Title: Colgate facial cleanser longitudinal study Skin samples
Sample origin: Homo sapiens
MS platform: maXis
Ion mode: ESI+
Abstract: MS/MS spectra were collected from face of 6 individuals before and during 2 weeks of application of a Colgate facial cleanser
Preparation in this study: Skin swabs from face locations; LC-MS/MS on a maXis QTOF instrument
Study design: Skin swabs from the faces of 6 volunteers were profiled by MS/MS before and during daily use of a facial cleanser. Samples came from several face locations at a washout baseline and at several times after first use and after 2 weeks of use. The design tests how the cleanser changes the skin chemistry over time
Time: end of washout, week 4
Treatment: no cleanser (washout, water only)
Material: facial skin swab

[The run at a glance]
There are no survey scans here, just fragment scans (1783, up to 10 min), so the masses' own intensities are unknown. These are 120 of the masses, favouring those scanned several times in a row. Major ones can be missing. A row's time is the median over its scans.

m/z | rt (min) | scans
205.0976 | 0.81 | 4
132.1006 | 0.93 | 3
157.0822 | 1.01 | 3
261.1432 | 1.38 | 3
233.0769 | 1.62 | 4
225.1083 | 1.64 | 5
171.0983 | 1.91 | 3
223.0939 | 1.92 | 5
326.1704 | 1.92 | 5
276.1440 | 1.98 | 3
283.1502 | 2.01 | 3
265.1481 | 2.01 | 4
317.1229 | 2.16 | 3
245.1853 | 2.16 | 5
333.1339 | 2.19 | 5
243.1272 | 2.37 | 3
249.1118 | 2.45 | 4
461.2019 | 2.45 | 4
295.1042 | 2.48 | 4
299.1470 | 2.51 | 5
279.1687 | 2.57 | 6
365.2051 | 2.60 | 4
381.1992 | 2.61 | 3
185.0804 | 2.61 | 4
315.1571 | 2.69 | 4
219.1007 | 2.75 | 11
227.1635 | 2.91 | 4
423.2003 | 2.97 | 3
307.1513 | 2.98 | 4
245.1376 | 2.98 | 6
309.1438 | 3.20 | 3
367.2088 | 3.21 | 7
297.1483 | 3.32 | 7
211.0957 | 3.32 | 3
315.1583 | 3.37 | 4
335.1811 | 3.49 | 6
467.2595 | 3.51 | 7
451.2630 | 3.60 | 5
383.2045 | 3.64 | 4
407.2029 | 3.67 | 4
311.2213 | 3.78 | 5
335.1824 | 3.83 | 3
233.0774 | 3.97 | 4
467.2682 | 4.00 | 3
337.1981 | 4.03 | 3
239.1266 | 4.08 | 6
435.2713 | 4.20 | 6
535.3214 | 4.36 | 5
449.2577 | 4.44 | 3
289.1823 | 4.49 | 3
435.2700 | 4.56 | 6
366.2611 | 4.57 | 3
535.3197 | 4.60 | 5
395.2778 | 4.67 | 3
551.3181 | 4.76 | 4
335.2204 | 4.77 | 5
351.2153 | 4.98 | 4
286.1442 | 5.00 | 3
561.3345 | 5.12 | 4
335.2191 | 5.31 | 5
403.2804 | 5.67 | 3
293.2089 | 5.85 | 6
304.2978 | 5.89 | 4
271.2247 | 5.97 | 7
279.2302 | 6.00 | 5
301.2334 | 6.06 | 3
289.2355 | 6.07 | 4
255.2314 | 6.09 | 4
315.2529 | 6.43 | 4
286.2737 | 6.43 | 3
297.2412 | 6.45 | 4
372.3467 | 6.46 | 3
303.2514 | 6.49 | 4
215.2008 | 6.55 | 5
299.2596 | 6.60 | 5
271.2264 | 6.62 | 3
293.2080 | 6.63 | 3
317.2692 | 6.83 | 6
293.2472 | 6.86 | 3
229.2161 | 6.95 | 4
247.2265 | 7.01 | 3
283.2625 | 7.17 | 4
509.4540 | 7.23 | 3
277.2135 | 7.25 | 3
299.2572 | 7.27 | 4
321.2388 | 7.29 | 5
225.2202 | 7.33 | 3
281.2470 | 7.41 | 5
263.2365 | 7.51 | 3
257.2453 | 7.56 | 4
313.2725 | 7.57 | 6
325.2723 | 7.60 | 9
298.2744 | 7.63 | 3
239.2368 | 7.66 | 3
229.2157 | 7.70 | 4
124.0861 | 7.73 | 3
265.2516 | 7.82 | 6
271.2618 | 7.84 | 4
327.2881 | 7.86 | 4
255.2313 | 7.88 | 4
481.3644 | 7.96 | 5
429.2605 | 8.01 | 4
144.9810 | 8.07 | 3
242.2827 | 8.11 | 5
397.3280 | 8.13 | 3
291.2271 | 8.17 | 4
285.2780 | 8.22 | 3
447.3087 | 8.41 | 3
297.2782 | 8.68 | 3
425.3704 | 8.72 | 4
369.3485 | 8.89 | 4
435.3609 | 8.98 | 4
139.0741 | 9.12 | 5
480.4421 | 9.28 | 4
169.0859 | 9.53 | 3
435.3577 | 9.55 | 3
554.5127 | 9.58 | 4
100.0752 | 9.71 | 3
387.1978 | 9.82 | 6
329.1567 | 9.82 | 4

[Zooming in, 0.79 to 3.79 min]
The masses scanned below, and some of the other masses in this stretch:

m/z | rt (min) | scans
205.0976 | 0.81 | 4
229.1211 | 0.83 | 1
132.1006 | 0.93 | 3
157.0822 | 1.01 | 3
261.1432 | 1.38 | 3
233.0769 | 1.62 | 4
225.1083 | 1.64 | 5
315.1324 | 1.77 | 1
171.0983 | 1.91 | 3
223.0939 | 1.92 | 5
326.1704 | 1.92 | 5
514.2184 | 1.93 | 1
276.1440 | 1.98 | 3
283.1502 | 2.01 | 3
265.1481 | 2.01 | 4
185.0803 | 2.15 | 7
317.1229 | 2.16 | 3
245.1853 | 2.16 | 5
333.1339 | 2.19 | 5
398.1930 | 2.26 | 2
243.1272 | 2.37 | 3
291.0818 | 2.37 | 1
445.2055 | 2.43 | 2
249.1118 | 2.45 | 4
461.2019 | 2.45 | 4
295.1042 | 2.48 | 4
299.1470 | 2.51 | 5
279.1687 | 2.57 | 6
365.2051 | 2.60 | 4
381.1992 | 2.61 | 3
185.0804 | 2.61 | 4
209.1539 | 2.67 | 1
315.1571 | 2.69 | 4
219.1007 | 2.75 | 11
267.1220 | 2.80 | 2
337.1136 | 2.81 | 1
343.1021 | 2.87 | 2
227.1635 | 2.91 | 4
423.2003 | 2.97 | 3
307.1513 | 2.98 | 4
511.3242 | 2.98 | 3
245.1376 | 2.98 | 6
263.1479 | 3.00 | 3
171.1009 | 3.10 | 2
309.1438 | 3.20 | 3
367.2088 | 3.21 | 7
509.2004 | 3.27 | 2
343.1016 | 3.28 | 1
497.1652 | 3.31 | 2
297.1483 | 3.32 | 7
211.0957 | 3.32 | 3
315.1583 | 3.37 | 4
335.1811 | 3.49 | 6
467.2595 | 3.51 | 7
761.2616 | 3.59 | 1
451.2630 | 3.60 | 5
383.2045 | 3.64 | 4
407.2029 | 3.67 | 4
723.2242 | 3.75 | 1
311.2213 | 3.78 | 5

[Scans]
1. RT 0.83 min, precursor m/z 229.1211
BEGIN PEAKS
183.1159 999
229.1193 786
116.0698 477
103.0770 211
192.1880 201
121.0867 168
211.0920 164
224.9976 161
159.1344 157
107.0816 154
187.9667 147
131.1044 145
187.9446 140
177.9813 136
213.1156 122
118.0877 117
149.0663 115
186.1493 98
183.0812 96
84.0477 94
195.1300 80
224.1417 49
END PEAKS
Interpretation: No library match. Formula: undetermined. Losses from the precursor: CH2O2 to 183.1159.

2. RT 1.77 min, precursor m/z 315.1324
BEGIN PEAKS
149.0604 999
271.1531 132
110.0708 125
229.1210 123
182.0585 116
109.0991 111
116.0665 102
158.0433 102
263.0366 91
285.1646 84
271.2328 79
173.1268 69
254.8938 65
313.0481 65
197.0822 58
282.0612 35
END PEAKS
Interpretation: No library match. Candidate ion formulas, none certain: C17H19N2O4+, score 0.43.

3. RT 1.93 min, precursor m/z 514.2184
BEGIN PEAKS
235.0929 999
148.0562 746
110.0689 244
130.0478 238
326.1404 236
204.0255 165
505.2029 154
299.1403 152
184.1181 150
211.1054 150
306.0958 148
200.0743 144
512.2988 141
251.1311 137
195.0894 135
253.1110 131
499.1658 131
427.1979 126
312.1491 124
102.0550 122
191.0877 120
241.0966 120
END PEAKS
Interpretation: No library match. Formula: undetermined. By mass alone: 102.0550 C4H8NO2+.

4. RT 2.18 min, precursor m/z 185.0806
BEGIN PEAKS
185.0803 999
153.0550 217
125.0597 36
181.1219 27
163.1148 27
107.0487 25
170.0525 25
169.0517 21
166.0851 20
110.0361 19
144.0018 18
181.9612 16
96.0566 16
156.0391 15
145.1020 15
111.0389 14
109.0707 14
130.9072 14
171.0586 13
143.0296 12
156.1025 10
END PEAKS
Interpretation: C9H13O4+; most likely C9H12O4 as [M+H]+. No structure assigned. Estimated probability 0.91.
Peak formulas, by exact mass:
107.0487 C7H7O+ (loss of C2H6O3)
125.0597 C7H9O2+ (loss of C2H4O2)
153.0550 C8H9O3+ (loss of CH4O)
185.0803 C9H13O4+ precursor
Ranked candidates for C9H12O4 [M+H]+:
2,5-dimethoxy-3-methylbenzene-1,4-diol, COc1cc(O)c(OC)c(C)c1O: 8%
3,5-dimethoxy-4-methylbenzene-1,2-diol, COc1cc(O)c(O)c(OC)c1C: 7%
2,4-dimethoxy-6-methylbenzene-1,3-diol, COc1cc(C)c(O)c(OC)c1O: 5%
3,6-Dimethoxy-4-methylbenzene-1,2-diol, COc1cc(C)c(OC)c(O)c1O: 5%
other: 75%

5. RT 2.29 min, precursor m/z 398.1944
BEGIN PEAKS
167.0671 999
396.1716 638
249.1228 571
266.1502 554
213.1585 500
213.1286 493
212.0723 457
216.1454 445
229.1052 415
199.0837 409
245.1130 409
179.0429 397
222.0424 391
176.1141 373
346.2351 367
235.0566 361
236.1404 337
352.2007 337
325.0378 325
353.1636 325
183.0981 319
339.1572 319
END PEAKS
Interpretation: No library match. Formula: undetermined. Losses from the precursor: C5H8O4 to 266.1502, C6H10O5 to 236.1404.

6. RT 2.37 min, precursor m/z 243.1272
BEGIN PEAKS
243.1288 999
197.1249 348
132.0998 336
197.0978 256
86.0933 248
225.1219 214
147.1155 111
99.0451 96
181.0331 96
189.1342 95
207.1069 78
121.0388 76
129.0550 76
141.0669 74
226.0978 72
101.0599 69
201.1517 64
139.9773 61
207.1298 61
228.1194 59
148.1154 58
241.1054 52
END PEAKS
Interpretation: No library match. Formula: undetermined. Losses from the precursor: 2 H2O to 207.1069.

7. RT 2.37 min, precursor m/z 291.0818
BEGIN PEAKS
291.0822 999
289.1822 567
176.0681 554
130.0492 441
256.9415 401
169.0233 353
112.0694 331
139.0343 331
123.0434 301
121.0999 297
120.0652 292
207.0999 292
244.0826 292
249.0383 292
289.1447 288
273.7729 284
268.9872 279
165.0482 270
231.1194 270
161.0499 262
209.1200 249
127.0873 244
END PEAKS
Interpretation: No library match. Formula: undetermined. By mass alone: 169.0233 C6H5N2O4+, 127.0873 C6H11N2O+, 120.0652 C4H10NO3+.

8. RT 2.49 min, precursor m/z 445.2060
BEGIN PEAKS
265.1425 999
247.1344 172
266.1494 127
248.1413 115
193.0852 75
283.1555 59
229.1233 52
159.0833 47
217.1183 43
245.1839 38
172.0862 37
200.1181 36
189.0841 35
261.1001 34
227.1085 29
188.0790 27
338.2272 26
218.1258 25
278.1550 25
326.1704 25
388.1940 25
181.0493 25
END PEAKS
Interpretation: [M+H]+ of C21H32O10; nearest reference C(=CC(C)=CC(=O)O)C1(O)C2(C)COC1(C)CC(OC1OC(CO)C(O)C(O)C1O)C2, or a close isomer.
Peak formulas, by exact mass:
193.0852 C11H13O3+
229.1233 C15H17O2+
247.1344 C15H19O3+
265.1425 C15H21O4+

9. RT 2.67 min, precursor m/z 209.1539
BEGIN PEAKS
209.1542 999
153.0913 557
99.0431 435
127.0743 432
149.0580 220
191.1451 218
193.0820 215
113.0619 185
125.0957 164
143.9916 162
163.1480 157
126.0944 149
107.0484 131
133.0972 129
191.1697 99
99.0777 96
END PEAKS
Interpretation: Ion formula C13H21O2+; adduct and structure open. Estimated probability 0.92.
Peak formulas, by exact mass:
99.0431 C5H7O2+
107.0484 C7H7O+
125.0957 C8H13O+ (loss of C5H8O)
127.0743 C7H11O2+ (loss of C6H10)
153.0913 C9H13O2+ (loss of C4H8)
163.1480 C12H19+ (loss of CH2O2)
209.1542 C13H21O2+ precursor

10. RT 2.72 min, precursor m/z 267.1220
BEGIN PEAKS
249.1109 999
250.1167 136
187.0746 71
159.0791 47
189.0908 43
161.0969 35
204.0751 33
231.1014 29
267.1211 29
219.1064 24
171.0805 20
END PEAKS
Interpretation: Ion formula C14H19O5+; adduct and structure open. Estimated probability 1.00.
Peak formulas, by exact mass:
159.0791 C11H11O+
187.0746 C12H11O2+
189.0908 C12H13O2+ (loss of C2H6O3)
249.1109 C14H17O4+ (loss of H2O)
267.1211 C14H19O5+ precursor

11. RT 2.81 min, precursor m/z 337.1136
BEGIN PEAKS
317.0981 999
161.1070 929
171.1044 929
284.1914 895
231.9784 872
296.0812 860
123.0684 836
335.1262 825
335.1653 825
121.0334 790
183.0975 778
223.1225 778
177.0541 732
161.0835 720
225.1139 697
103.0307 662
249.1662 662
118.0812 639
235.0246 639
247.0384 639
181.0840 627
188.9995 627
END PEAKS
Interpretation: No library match. Formula: undetermined. Losses from the precursor: C6H8O6 to 161.0835.

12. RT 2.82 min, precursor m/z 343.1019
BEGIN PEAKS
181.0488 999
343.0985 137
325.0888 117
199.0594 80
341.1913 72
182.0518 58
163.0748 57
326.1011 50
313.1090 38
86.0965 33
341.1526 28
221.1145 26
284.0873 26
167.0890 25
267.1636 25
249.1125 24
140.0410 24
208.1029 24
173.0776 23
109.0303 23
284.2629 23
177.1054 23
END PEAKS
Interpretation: Ion formula C15H19O9+; adduct and structure open. Estimated probability 0.99.
Peak formulas, by exact mass:
163.0748 C10H11O2+
181.0488 C9H9O4+
199.0594 C9H11O5+
325.0888 C15H17O8+ (loss of H2O)
343.0985 C15H19O9+ precursor

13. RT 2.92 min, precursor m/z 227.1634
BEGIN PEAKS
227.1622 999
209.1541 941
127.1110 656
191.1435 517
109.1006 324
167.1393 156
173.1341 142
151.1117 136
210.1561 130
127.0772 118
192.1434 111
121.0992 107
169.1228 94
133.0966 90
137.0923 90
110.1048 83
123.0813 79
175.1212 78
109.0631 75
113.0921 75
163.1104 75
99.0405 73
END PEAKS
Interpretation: C13H23O3+; most likely C13H22O3 as [M+H]+. No structure assigned. Estimated probability 0.93.
Peak formulas, by exact mass:
109.1006 C8H13+
123.0813 C8H11O+
127.1110 C8H15O+
151.1117 C10H15O+ (loss of C3H8O2)
163.1104 C11H15O+
169.1228 C10H17O2+ (loss of C3H6O)
191.1435 C13H19O+ (loss of 2 H2O)
209.1541 C13H21O2+ (loss of H2O)
227.1622 C13H23O3+ precursor

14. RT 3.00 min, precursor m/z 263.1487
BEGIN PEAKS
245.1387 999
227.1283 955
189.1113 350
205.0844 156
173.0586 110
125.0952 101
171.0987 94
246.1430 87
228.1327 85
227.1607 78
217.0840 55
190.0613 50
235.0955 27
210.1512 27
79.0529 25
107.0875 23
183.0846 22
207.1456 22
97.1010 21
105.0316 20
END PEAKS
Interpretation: C12H23O6+; most likely C12H22O6 as [M+H]+. No structure assigned. Estimated probability 0.98. Likely class: Hydroxy acids and derivatives.
Peak formulas, by exact mass:
125.0952 C8H13O+
189.1113 C9H17O4+ (loss of C3H6O2)
227.1283 C12H19O4+ (loss of 2 H2O)
245.1387 C12H21O5+ (loss of H2O)

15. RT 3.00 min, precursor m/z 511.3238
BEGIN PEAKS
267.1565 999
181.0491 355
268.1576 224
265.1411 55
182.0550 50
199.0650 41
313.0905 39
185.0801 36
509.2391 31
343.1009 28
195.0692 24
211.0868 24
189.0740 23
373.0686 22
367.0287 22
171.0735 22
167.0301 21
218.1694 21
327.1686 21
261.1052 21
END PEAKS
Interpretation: Ion formula C26H48NaO8+; adduct and structure open. Estimated probability 0.98.
Peak formulas, by exact mass:
181.0491 C9H9O4+

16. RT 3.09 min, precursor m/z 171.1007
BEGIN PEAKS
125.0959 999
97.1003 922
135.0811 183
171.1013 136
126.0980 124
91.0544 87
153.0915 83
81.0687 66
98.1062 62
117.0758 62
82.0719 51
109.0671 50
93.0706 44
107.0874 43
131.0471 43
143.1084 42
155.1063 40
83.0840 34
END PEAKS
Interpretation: Ion formula C9H15O3+; adduct and structure open. Estimated probability 0.98.
Peak formulas, by exact mass:
81.0687 C6H9+ (loss of C3H6O3)
91.0544 C7H7+
93.0706 C7H9+ (loss of C2H6O3)
97.1003 C7H13+ (loss of C2H2O3)
125.0959 C8H13O+ (loss of CH2O2)
135.0811 C9H11O+ (loss of 2 H2O)
153.0915 C9H13O2+ (loss of H2O)
171.1013 C9H15O3+ precursor

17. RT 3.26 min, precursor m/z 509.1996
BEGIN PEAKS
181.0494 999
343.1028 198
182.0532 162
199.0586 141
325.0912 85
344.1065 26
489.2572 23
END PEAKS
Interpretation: C25H33O11+; most likely C25H32O11 as [M+H]+. No structure assigned. Estimated probability 0.96. Likely class: Tannins.
Peak formulas, by exact mass:
181.0494 C9H9O4+
199.0586 C9H11O5+
325.0912 C15H17O8+
343.1028 C15H19O9+

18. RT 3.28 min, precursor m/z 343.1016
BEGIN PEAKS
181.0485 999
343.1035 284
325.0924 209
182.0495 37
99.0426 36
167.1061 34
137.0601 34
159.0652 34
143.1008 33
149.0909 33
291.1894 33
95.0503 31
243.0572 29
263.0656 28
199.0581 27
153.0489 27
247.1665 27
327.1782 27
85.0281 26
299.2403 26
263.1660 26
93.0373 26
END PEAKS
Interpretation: Ion formula C15H19O9+; adduct and structure open. May be an in-source fragment. Estimated probability 0.95.
Peak formulas, by exact mass:
181.0485 C9H9O4+
325.0924 C15H17O8+ (loss of H2O)
343.1035 C15H19O9+ precursor

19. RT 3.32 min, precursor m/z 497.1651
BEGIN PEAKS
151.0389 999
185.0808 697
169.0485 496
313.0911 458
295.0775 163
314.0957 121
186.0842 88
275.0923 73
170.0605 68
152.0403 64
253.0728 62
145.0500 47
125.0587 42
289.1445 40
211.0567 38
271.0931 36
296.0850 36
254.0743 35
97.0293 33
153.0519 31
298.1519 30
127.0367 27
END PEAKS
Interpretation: C23H29O12+; most likely C23H28O12 as [M+H]+. No structure assigned. Estimated probability 0.95. Likely class: Tannins.
Peak formulas, by exact mass:
125.0587 C7H9O2+
145.0500 C6H9O4+
151.0389 C8H7O3+
169.0485 C8H9O4+
185.0808 C9H13O4+
275.0923 C15H15O5+
313.0911 C14H17O8+
Ranked candidates for C23H28O12 [M+H]+:
COc1cc(C(=O)OCC2OC(Oc3cc(OC)c(OC)c(OC)c3)C(O)C(O)C2O)ccc1O: 52%
other: 48%

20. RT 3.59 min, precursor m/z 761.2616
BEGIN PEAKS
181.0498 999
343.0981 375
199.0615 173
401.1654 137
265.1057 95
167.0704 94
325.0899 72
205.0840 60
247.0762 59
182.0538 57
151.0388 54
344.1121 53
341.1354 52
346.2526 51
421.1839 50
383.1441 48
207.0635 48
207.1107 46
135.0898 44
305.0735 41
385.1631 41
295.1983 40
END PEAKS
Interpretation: C37H45O17+; most likely C37H44O17 as [M+H]+. No structure assigned. Estimated probability 0.91. Likely class: Lignan glycosides.
Peak formulas, by exact mass:
151.0388 C8H7O3+
167.0704 C9H11O3+
181.0498 C9H9O4+
205.0840 C12H13O3+
207.0635 C11H11O4+
247.0762 C17H11O2+
265.1057 C14H17O5+
325.0899 C15H17O8+
341.1354 C20H21O5+
343.0981 C22H15O4+
383.1441 C29H19O+
385.1631 C22H25O6+
401.1654 C15H29O12+
421.1839 C22H29O8+
Ranked candidates for C37H44O17 [M+H]+:
COc1cc(C(=O)OCC2OC(Oc3c(OC)cc(C4OCC5C(c6cc(OC)c(O)c(OC)c6)OCC45)cc3OC)C(O)C(O)C2O)cc(OC)c1O (in silico): 21%
other: 79%

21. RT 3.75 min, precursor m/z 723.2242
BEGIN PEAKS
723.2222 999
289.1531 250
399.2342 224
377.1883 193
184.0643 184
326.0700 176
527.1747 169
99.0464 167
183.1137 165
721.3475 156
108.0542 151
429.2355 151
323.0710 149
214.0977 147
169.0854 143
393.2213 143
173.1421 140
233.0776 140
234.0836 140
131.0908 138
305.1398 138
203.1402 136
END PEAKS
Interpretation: C35H40NaO15+; most likely C35H40O15 as [M+Na]+. No structure assigned. This ion alone may not settle the call. Estimated probability 0.74.
Peak formulas, by exact mass:
169.0854 C9H13O3+
203.1402 C12H20NaO+
233.0776 C11H14NaO4+
305.1398 C17H21O5+
723.2222 C35H40NaO15+ precursor

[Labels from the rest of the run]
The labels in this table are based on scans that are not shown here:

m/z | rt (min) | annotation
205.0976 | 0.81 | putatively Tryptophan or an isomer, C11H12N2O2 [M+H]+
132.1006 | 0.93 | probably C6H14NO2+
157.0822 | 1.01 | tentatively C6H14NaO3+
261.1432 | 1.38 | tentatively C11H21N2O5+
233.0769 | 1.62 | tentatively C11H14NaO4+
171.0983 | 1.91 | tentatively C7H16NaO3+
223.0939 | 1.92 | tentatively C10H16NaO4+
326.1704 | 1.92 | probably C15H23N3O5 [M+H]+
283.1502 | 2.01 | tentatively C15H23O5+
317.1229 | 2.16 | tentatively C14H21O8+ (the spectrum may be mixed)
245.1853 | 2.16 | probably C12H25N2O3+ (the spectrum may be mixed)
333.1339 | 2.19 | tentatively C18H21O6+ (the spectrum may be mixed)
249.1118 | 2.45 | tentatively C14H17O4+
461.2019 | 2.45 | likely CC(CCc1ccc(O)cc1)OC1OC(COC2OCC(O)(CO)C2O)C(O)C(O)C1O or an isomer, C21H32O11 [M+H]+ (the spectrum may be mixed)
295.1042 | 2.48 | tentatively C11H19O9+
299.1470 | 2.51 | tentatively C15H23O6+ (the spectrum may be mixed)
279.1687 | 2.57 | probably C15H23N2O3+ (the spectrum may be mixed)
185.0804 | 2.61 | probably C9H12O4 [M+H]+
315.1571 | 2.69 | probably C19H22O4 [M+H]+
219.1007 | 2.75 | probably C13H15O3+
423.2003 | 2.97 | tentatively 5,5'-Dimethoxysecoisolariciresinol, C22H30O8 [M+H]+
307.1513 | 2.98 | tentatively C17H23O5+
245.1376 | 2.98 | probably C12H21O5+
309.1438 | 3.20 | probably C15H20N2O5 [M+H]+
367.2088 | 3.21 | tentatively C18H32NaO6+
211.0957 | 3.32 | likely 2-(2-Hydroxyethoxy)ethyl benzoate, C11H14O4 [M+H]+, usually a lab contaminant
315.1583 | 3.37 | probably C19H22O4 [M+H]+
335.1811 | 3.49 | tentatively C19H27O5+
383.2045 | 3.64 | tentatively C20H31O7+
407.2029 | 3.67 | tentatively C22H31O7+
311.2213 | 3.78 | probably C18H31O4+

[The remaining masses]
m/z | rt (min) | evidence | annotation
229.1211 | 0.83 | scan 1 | unknown
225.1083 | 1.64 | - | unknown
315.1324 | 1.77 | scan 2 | unknown
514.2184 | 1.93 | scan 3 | unknown
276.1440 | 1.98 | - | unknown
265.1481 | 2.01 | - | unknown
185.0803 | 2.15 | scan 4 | probably C9H12O4 [M+H]+
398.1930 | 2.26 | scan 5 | unknown
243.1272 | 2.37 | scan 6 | unknown
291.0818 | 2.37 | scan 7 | unknown
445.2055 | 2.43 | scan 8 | tentatively CC(C=CC1(O)C2(C)COC1(C)CC(OC1OC(CO)C(O)C(O)C1O)C2)=CC(=O)O or an isomer, C21H32O10 [M+H]+
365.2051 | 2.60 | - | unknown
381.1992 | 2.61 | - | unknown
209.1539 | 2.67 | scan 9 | C13H21O2+
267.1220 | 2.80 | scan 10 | C14H19O5+
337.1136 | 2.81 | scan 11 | unknown
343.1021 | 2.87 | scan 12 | C15H19O9+
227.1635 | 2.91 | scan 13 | probably C13H22O3 [M+H]+
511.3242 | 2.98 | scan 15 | C26H48NaO8+
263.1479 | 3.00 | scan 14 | probably C12H22O6 [M+H]+
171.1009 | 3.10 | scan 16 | C9H15O3+
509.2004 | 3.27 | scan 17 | probably C25H32O11 [M+H]+
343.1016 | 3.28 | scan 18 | C15H19O9+
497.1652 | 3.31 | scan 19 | probably C23H28O12 [M+H]+
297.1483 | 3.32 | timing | probably [M+H-H2O]+ of the molecule that gives 315.1583 (C19H22O4)
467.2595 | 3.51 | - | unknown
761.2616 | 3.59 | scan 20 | probably C37H44O17 [M+H]+
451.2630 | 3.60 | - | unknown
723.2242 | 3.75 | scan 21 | probably C35H40O15 [M+Na]+

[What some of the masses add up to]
- At 3.37 min, 2 masses probably come from one molecule, C19H22O4: 315.1583 [M+H]+ and 297.1483 [M+H-H2O]+.